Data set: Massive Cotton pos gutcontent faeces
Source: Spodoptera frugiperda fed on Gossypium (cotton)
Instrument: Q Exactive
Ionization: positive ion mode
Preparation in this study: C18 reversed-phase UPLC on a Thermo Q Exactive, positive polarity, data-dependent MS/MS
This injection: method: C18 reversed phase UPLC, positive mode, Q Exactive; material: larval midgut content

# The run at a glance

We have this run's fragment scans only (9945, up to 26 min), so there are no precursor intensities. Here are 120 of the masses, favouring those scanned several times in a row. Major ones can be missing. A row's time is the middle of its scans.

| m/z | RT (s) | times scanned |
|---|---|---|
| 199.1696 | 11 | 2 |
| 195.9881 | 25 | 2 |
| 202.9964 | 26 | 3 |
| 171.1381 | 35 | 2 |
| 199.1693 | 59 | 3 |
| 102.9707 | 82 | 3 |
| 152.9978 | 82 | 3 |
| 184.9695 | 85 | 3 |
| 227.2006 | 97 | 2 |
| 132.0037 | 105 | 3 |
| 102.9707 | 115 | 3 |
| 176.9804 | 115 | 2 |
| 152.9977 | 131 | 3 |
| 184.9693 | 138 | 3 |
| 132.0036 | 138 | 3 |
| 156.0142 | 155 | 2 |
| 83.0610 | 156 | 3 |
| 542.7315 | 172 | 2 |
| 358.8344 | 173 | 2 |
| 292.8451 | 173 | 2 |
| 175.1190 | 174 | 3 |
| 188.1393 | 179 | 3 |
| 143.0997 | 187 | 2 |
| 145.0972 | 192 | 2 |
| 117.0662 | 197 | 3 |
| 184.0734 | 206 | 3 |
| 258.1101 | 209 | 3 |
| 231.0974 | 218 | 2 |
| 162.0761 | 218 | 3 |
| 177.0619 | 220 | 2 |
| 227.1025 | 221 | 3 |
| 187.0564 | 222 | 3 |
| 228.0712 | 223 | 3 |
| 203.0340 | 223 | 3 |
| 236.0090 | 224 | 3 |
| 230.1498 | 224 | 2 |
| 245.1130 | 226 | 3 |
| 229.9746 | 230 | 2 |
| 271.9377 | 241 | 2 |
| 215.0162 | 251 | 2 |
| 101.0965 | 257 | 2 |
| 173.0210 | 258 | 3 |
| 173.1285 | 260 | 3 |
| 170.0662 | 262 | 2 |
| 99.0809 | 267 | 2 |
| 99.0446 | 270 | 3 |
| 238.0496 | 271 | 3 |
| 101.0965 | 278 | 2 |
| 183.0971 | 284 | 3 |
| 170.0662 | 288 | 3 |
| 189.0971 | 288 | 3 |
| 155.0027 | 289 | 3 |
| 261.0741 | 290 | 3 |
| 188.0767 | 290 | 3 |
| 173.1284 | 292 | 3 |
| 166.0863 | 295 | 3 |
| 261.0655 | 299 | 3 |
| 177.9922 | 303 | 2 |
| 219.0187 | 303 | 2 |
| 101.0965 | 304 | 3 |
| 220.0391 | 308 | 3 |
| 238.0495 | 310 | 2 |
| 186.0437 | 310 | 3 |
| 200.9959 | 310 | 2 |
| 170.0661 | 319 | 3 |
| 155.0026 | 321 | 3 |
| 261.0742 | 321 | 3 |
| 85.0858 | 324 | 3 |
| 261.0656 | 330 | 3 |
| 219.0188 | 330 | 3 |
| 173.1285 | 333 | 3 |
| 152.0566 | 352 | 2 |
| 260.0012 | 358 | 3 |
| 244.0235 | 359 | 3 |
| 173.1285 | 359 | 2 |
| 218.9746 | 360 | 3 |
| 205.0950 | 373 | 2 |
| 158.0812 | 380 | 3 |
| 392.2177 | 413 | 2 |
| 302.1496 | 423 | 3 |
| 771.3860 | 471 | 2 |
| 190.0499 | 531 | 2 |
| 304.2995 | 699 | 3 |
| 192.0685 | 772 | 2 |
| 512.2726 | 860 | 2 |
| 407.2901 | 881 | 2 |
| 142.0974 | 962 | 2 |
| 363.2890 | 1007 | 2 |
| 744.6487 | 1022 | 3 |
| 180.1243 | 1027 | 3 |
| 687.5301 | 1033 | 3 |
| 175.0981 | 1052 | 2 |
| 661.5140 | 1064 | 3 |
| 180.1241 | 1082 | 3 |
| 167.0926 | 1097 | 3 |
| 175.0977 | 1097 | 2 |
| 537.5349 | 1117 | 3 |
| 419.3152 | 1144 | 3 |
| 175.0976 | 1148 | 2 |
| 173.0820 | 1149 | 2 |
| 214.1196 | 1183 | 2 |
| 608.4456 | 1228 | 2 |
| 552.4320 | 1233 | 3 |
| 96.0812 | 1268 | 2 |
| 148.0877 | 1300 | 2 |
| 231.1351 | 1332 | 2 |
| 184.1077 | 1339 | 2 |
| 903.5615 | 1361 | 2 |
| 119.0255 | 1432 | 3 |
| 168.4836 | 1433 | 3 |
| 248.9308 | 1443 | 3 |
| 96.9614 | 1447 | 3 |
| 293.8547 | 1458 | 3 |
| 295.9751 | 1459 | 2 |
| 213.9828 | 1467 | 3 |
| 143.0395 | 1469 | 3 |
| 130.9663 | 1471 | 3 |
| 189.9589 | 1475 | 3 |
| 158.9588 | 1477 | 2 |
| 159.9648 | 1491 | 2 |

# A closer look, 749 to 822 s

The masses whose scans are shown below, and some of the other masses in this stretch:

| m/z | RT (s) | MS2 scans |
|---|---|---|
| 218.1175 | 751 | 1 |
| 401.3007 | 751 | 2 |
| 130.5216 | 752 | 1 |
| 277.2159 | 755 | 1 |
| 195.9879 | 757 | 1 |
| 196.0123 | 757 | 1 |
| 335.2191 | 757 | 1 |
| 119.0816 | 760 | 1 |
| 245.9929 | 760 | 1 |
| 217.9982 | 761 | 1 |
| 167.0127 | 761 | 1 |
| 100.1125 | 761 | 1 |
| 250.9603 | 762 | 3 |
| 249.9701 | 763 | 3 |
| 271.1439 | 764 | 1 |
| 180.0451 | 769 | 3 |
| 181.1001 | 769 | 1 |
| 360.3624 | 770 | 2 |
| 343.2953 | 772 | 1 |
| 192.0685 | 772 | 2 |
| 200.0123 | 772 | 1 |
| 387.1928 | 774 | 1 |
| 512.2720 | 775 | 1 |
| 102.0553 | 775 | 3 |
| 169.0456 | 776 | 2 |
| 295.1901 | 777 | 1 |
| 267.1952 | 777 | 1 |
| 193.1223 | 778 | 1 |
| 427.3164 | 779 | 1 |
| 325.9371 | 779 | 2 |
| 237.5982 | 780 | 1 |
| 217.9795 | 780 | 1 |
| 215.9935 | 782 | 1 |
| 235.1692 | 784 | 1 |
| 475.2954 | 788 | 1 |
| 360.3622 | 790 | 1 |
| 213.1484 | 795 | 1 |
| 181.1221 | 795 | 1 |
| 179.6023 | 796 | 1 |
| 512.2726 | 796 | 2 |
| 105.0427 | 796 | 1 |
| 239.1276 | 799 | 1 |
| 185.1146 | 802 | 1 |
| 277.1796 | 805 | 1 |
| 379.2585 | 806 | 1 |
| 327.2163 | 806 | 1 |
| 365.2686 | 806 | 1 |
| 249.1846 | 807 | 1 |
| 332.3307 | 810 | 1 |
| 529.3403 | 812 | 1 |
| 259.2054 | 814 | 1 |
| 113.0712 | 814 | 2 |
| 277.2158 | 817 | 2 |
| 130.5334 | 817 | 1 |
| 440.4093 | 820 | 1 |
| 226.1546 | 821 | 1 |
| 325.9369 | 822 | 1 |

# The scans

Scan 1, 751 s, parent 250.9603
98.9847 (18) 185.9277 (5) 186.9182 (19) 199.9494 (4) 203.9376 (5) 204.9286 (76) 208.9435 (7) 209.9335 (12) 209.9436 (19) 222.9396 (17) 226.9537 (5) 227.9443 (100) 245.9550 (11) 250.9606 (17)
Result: Likely inorganic or metal-containing ion. (p = 0.80)

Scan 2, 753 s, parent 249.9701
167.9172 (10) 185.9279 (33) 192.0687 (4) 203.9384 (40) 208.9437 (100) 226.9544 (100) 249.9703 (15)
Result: Likely inorganic or metal-containing ion. (p = 0.80)

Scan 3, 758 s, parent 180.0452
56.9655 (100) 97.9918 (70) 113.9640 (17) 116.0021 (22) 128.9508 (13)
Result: Likely calcium adduct ion: CaC6H10N3O+. (p = 0.94)

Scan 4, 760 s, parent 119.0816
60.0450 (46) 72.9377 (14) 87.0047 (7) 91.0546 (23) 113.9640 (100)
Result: Best ion formula, uncertain: C4H11N2O2+. Some main peaks are unassigned, so the spectrum may be mixed.

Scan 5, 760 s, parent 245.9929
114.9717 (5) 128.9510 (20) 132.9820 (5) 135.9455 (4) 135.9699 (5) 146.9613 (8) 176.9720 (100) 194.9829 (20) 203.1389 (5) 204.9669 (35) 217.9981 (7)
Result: Likely inorganic or metal-containing ion. (p = 0.80)

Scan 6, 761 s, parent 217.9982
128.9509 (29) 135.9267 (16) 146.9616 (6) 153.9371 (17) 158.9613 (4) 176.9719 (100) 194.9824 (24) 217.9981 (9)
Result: Likely inorganic or metal-containing ion. (p = 0.80)

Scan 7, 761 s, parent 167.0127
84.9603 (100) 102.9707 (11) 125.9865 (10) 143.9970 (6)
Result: Likely inorganic or metal-containing ion. (p = 0.80)

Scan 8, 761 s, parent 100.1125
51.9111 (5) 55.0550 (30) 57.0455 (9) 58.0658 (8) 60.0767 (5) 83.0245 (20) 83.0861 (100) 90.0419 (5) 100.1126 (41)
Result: Best ion formula, uncertain: C6H14N+. (p = 0.88). Class: Organonitrogen compounds.
Annotated peaks:
  m/z 100.1126 precursor
  m/z 83.0861 C6H11+
  m/z 58.0658 C3H8N+
  m/z 55.0550 C4H7+

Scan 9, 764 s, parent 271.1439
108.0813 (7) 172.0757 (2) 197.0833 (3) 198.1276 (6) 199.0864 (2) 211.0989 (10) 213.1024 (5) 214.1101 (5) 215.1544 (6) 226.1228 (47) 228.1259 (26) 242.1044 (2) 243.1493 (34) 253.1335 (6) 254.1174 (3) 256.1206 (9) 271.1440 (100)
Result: Likely formula C16H18N2O2 ([M+H]+, ion C16H19N2O2+). (p = 0.91).
Annotated peaks:
  m/z 271.1440 precursor
  m/z 256.1206 C15H16N2O2+•
  m/z 254.1174 C16H16NO2+
  m/z 253.1335 C16H17N2O+
  m/z 243.1493 C15H19N2O+
  m/z 228.1259 C14H16N2O+•
  m/z 226.1228 C15H16NO+
  m/z 215.1544 C14H19N2+
  m/z 214.1101 C13H14N2O+•
  m/z 213.1024 C13H13N2O+
  m/z 211.0989 C14H13NO+•
  m/z 199.0864 C12H11N2O+
  m/z 198.1276 C14H16N+
  m/z 172.0757 C11H10NO+
  m/z 108.0813 C7H10N+

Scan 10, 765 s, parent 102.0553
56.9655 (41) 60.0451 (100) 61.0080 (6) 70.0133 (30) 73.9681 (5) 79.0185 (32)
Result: Ion formula C4H8NO2+; adduct and structure open. Some main peaks are unassigned, so the spectrum may be mixed.

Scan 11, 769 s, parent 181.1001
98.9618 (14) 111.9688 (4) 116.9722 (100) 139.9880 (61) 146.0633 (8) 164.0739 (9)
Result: Best ion formula, uncertain: C6H17N2O2S+. The call may need more than this one scan. Some main peaks are unassigned, so the spectrum may be mixed.

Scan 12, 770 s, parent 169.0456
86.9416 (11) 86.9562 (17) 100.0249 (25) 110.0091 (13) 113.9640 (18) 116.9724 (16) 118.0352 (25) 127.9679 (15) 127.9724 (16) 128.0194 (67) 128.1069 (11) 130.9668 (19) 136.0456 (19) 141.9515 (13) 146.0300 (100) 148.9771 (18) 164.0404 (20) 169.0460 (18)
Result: Likely magnesium adduct ion: MgC5H9N2O3+. This scan alone may not settle the call. (p = 0.91)

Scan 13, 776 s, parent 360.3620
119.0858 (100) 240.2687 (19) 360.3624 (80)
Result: Tentatively (4-ethylphenyl)methyl-dimethyl-tetradecylazanium, CCCCCCCCCCCCCC[N+](C)(C)Cc1ccc(CC)cc1 or a related isomer (C25H46N, [M]+). (p = 0.53). Class: Benzene and substituted derivatives.
Annotated peaks:
  m/z 360.3624 precursor
  m/z 240.2687 C16H34N+
  m/z 119.0858 C9H11+

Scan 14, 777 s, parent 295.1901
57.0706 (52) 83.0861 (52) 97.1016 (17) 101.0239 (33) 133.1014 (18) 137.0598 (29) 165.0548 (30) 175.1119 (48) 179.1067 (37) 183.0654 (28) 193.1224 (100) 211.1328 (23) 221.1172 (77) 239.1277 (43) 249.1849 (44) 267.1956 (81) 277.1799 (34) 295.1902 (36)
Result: Ion formula C17H27O4+; adduct and structure open. (p = 0.99).
Annotated peaks:
  m/z 295.1902 precursor
  m/z 277.1799 C17H25O3+
  m/z 267.1956 C16H27O3+
  m/z 249.1849 C16H25O2+
  m/z 239.1277 C13H19O4+
  m/z 221.1172 C13H17O3+
  m/z 211.1328 C12H19O3+
  m/z 193.1224 C12H17O2+
  m/z 183.0654 C9H11O4+
  m/z 179.1067 C11H15O2+
  m/z 175.1119 C12H15O+
  m/z 165.0548 C9H9O3+
  m/z 137.0598 C8H9O2+
  m/z 133.1014 C10H13+
  m/z 101.0239 C4H5O3+
  m/z 97.1016 C7H13+
  m/z 83.0861 C6H11+
  m/z 57.0706 C4H9+

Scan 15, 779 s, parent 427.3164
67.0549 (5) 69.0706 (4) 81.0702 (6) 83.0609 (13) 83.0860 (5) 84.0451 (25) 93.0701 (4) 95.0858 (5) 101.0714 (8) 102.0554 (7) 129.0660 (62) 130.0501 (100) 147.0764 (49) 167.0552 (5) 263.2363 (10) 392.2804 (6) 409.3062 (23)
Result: Likely formula C23H42N2O5 ([M+H]+, ion C23H43N2O5+). (p = 0.95). Class: Carboxylic acids and derivatives.
Annotated peaks:
  m/z 409.3062 C23H41N2O4+
  m/z 392.2804 C23H38NO4+
  m/z 147.0764 C5H11N2O3+
  m/z 130.0501 C5H8NO3+
  m/z 129.0660 C5H9N2O2+
  m/z 102.0554 C4H8NO2+
  m/z 101.0714 C4H9N2O+
  m/z 95.0858 C7H11+
  m/z 93.0701 C7H9+
  m/z 84.0451 C4H6NO+
  m/z 83.0860 C6H11+
  m/z 83.0609 C4H7N2+
  m/z 81.0702 C6H9+
  m/z 69.0706 C5H9+
  m/z 67.0549 C5H7+

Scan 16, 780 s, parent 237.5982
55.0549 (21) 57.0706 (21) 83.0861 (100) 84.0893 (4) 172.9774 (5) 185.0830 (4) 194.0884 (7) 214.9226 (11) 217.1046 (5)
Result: No formula scored well. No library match.

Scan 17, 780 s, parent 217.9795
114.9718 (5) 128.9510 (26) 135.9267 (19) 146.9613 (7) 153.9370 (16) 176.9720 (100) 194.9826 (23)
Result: Likely inorganic or metal-containing ion. (p = 0.80)

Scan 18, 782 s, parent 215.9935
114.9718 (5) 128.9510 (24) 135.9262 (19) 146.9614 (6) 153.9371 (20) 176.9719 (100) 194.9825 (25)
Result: Likely inorganic or metal-containing ion. (p = 0.80)

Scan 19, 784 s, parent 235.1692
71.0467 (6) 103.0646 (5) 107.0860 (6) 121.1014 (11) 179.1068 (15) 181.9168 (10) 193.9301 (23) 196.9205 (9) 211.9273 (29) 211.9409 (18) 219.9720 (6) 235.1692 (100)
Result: Best ion formula, uncertain: C15H23O2+. The call may need more than this one scan.

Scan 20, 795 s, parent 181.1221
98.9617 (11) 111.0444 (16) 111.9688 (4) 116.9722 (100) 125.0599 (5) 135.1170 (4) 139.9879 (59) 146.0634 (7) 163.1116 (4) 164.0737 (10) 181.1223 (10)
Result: Ion formula C11H17O2+; adduct and structure open. This scan alone may not settle the call. Some main peaks are unassigned, so the spectrum may be mixed.

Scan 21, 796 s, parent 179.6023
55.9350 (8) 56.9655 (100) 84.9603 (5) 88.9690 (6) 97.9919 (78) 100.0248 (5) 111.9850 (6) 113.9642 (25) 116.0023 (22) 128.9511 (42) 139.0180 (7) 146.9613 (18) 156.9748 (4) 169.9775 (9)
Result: Likely inorganic or metal-containing ion. (p = 0.65)

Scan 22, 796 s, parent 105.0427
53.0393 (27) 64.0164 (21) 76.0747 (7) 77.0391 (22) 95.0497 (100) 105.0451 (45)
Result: Fragments with one fitting formula: 53.0393 C4H5+. No formula scored well. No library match.

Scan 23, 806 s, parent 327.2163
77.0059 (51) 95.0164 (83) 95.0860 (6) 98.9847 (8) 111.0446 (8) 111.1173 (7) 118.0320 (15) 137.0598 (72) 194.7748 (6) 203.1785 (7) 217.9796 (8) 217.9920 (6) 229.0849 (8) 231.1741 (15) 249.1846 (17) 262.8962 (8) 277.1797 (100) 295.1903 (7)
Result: Best ion formula, uncertain: C18H31O5+. (p = 0.51).
Annotated peaks:
  m/z 295.1903 C17H27O4+
  m/z 277.1797 C17H25O3+
  m/z 249.1846 C16H25O2+
  m/z 231.1741 C16H23O+
  m/z 137.0598 C8H9O2+
  m/z 111.1173 C8H15+
  m/z 111.0446 C6H7O2+
  m/z 95.0860 C7H11+

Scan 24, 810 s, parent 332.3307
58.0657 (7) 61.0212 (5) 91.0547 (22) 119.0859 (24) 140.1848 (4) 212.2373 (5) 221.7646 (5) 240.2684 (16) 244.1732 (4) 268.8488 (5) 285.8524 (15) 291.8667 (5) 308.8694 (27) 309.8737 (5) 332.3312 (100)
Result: Ion formula C23H42N+; adduct and structure open. (p = 1.00). Class: Benzene and substituted derivatives.
Annotated peaks:
  m/z 332.3312 precursor
  m/z 240.2684 C16H34N+
  m/z 212.2373 C14H30N+
  m/z 119.0859 C9H11+
  m/z 91.0547 C7H7+
  m/z 58.0657 C3H8N+

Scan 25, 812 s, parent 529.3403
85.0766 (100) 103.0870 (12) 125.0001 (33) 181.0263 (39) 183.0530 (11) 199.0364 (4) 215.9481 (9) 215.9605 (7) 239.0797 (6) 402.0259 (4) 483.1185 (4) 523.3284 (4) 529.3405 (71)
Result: Candidate ion formulas, none certain: C27H50N2O6P+ 0.78. Under C27H50N2O6P+: peaks explained: 239.0797 C7H16N2O5P+, 183.0530 C4H12N2O4P+, 181.0263 C5H10O5P+, 125.0001 C2H6O4P+, 103.0870 C4H11N2O+, 85.0766 C4H9N2+. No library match.

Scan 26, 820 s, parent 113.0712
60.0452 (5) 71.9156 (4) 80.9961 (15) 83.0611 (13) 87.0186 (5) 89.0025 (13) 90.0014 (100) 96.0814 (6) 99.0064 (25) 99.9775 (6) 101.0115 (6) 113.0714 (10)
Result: Best ion formula, uncertain: C5H9N2O+. The call may need more than this one scan. Some main peaks are unassigned, so the spectrum may be mixed.

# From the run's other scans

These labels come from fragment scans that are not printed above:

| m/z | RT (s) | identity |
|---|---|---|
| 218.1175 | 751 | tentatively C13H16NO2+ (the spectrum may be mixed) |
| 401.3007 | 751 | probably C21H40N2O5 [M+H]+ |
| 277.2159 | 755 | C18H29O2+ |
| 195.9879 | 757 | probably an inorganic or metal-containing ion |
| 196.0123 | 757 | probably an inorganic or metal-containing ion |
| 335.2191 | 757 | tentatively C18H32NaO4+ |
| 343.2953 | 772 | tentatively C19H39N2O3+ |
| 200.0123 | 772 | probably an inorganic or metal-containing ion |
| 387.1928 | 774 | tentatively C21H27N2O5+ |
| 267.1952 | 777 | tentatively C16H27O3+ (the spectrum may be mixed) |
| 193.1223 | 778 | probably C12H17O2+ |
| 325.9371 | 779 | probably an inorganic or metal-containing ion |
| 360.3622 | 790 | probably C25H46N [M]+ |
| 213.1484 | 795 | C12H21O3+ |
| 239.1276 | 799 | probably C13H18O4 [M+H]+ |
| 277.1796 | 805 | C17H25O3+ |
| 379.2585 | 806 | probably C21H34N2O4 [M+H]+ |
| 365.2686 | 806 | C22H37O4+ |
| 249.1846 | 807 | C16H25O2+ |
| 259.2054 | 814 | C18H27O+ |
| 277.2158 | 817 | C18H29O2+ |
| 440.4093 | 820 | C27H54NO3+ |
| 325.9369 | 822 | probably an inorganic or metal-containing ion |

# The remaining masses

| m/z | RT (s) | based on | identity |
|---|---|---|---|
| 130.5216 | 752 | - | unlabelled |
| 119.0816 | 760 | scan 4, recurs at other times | tentatively C4H11N2O2+ (the spectrum may be mixed) (perhaps background, or a peak's tail) |
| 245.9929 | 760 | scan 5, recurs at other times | probably an inorganic or metal-containing ion (perhaps background, or a peak's tail) |
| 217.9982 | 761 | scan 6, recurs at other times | probably an inorganic or metal-containing ion (perhaps background, or a peak's tail) |
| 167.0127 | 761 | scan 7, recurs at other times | probably an inorganic or metal-containing ion (perhaps background, or a peak's tail) |
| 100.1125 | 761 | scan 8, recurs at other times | tentatively C6H14N+ (perhaps background, or a peak's tail) |
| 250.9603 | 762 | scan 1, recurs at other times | probably an inorganic or metal-containing ion (perhaps background, or a peak's tail) |
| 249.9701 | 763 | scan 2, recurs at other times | probably an inorganic or metal-containing ion (perhaps background, or a peak's tail) |
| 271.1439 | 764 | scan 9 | probably C16H18N2O2 [M+H]+ |
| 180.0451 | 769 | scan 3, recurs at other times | probably a calcium adduct ion (perhaps background, or a peak's tail) |
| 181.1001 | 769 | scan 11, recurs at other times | tentatively C6H17N2O2S+ (the spectrum may be mixed) (perhaps background, or a peak's tail) |
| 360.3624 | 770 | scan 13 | tentatively (4-ethylphenyl)methyl-dimethyl-tetradecylazanium or an isomer, C25H46N [M]+, usually a lab contaminant |
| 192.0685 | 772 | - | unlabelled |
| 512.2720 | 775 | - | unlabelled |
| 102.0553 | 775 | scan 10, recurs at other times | probably C4H8NO2+ (the spectrum may be mixed) (perhaps background, or a peak's tail) |
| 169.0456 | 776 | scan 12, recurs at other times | probably a magnesium adduct ion (perhaps background, or a peak's tail) |
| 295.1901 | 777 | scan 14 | C17H27O4+ |
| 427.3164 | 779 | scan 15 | probably C23H42N2O5 [M+H]+ |
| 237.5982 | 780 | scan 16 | unlabelled |
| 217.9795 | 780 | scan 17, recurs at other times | probably an inorganic or metal-containing ion (perhaps background, or a peak's tail) |
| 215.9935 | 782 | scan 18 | probably an inorganic or metal-containing ion |
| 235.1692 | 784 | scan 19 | tentatively C15H23O2+ |
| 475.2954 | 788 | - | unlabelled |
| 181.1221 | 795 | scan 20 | probably C11H17O2+ (the spectrum may be mixed) |
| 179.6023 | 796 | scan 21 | probably an inorganic or metal-containing ion |
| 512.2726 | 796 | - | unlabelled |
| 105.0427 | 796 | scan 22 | unlabelled |
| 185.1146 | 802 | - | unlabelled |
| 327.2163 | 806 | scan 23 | tentatively C18H31O5+ |
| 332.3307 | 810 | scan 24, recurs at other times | C23H42N+ (perhaps background, or a peak's tail) |
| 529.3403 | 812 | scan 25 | unlabelled |
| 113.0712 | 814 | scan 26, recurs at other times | tentatively C5H9N2O+ (the spectrum may be mixed) (perhaps background, or a peak's tail) |
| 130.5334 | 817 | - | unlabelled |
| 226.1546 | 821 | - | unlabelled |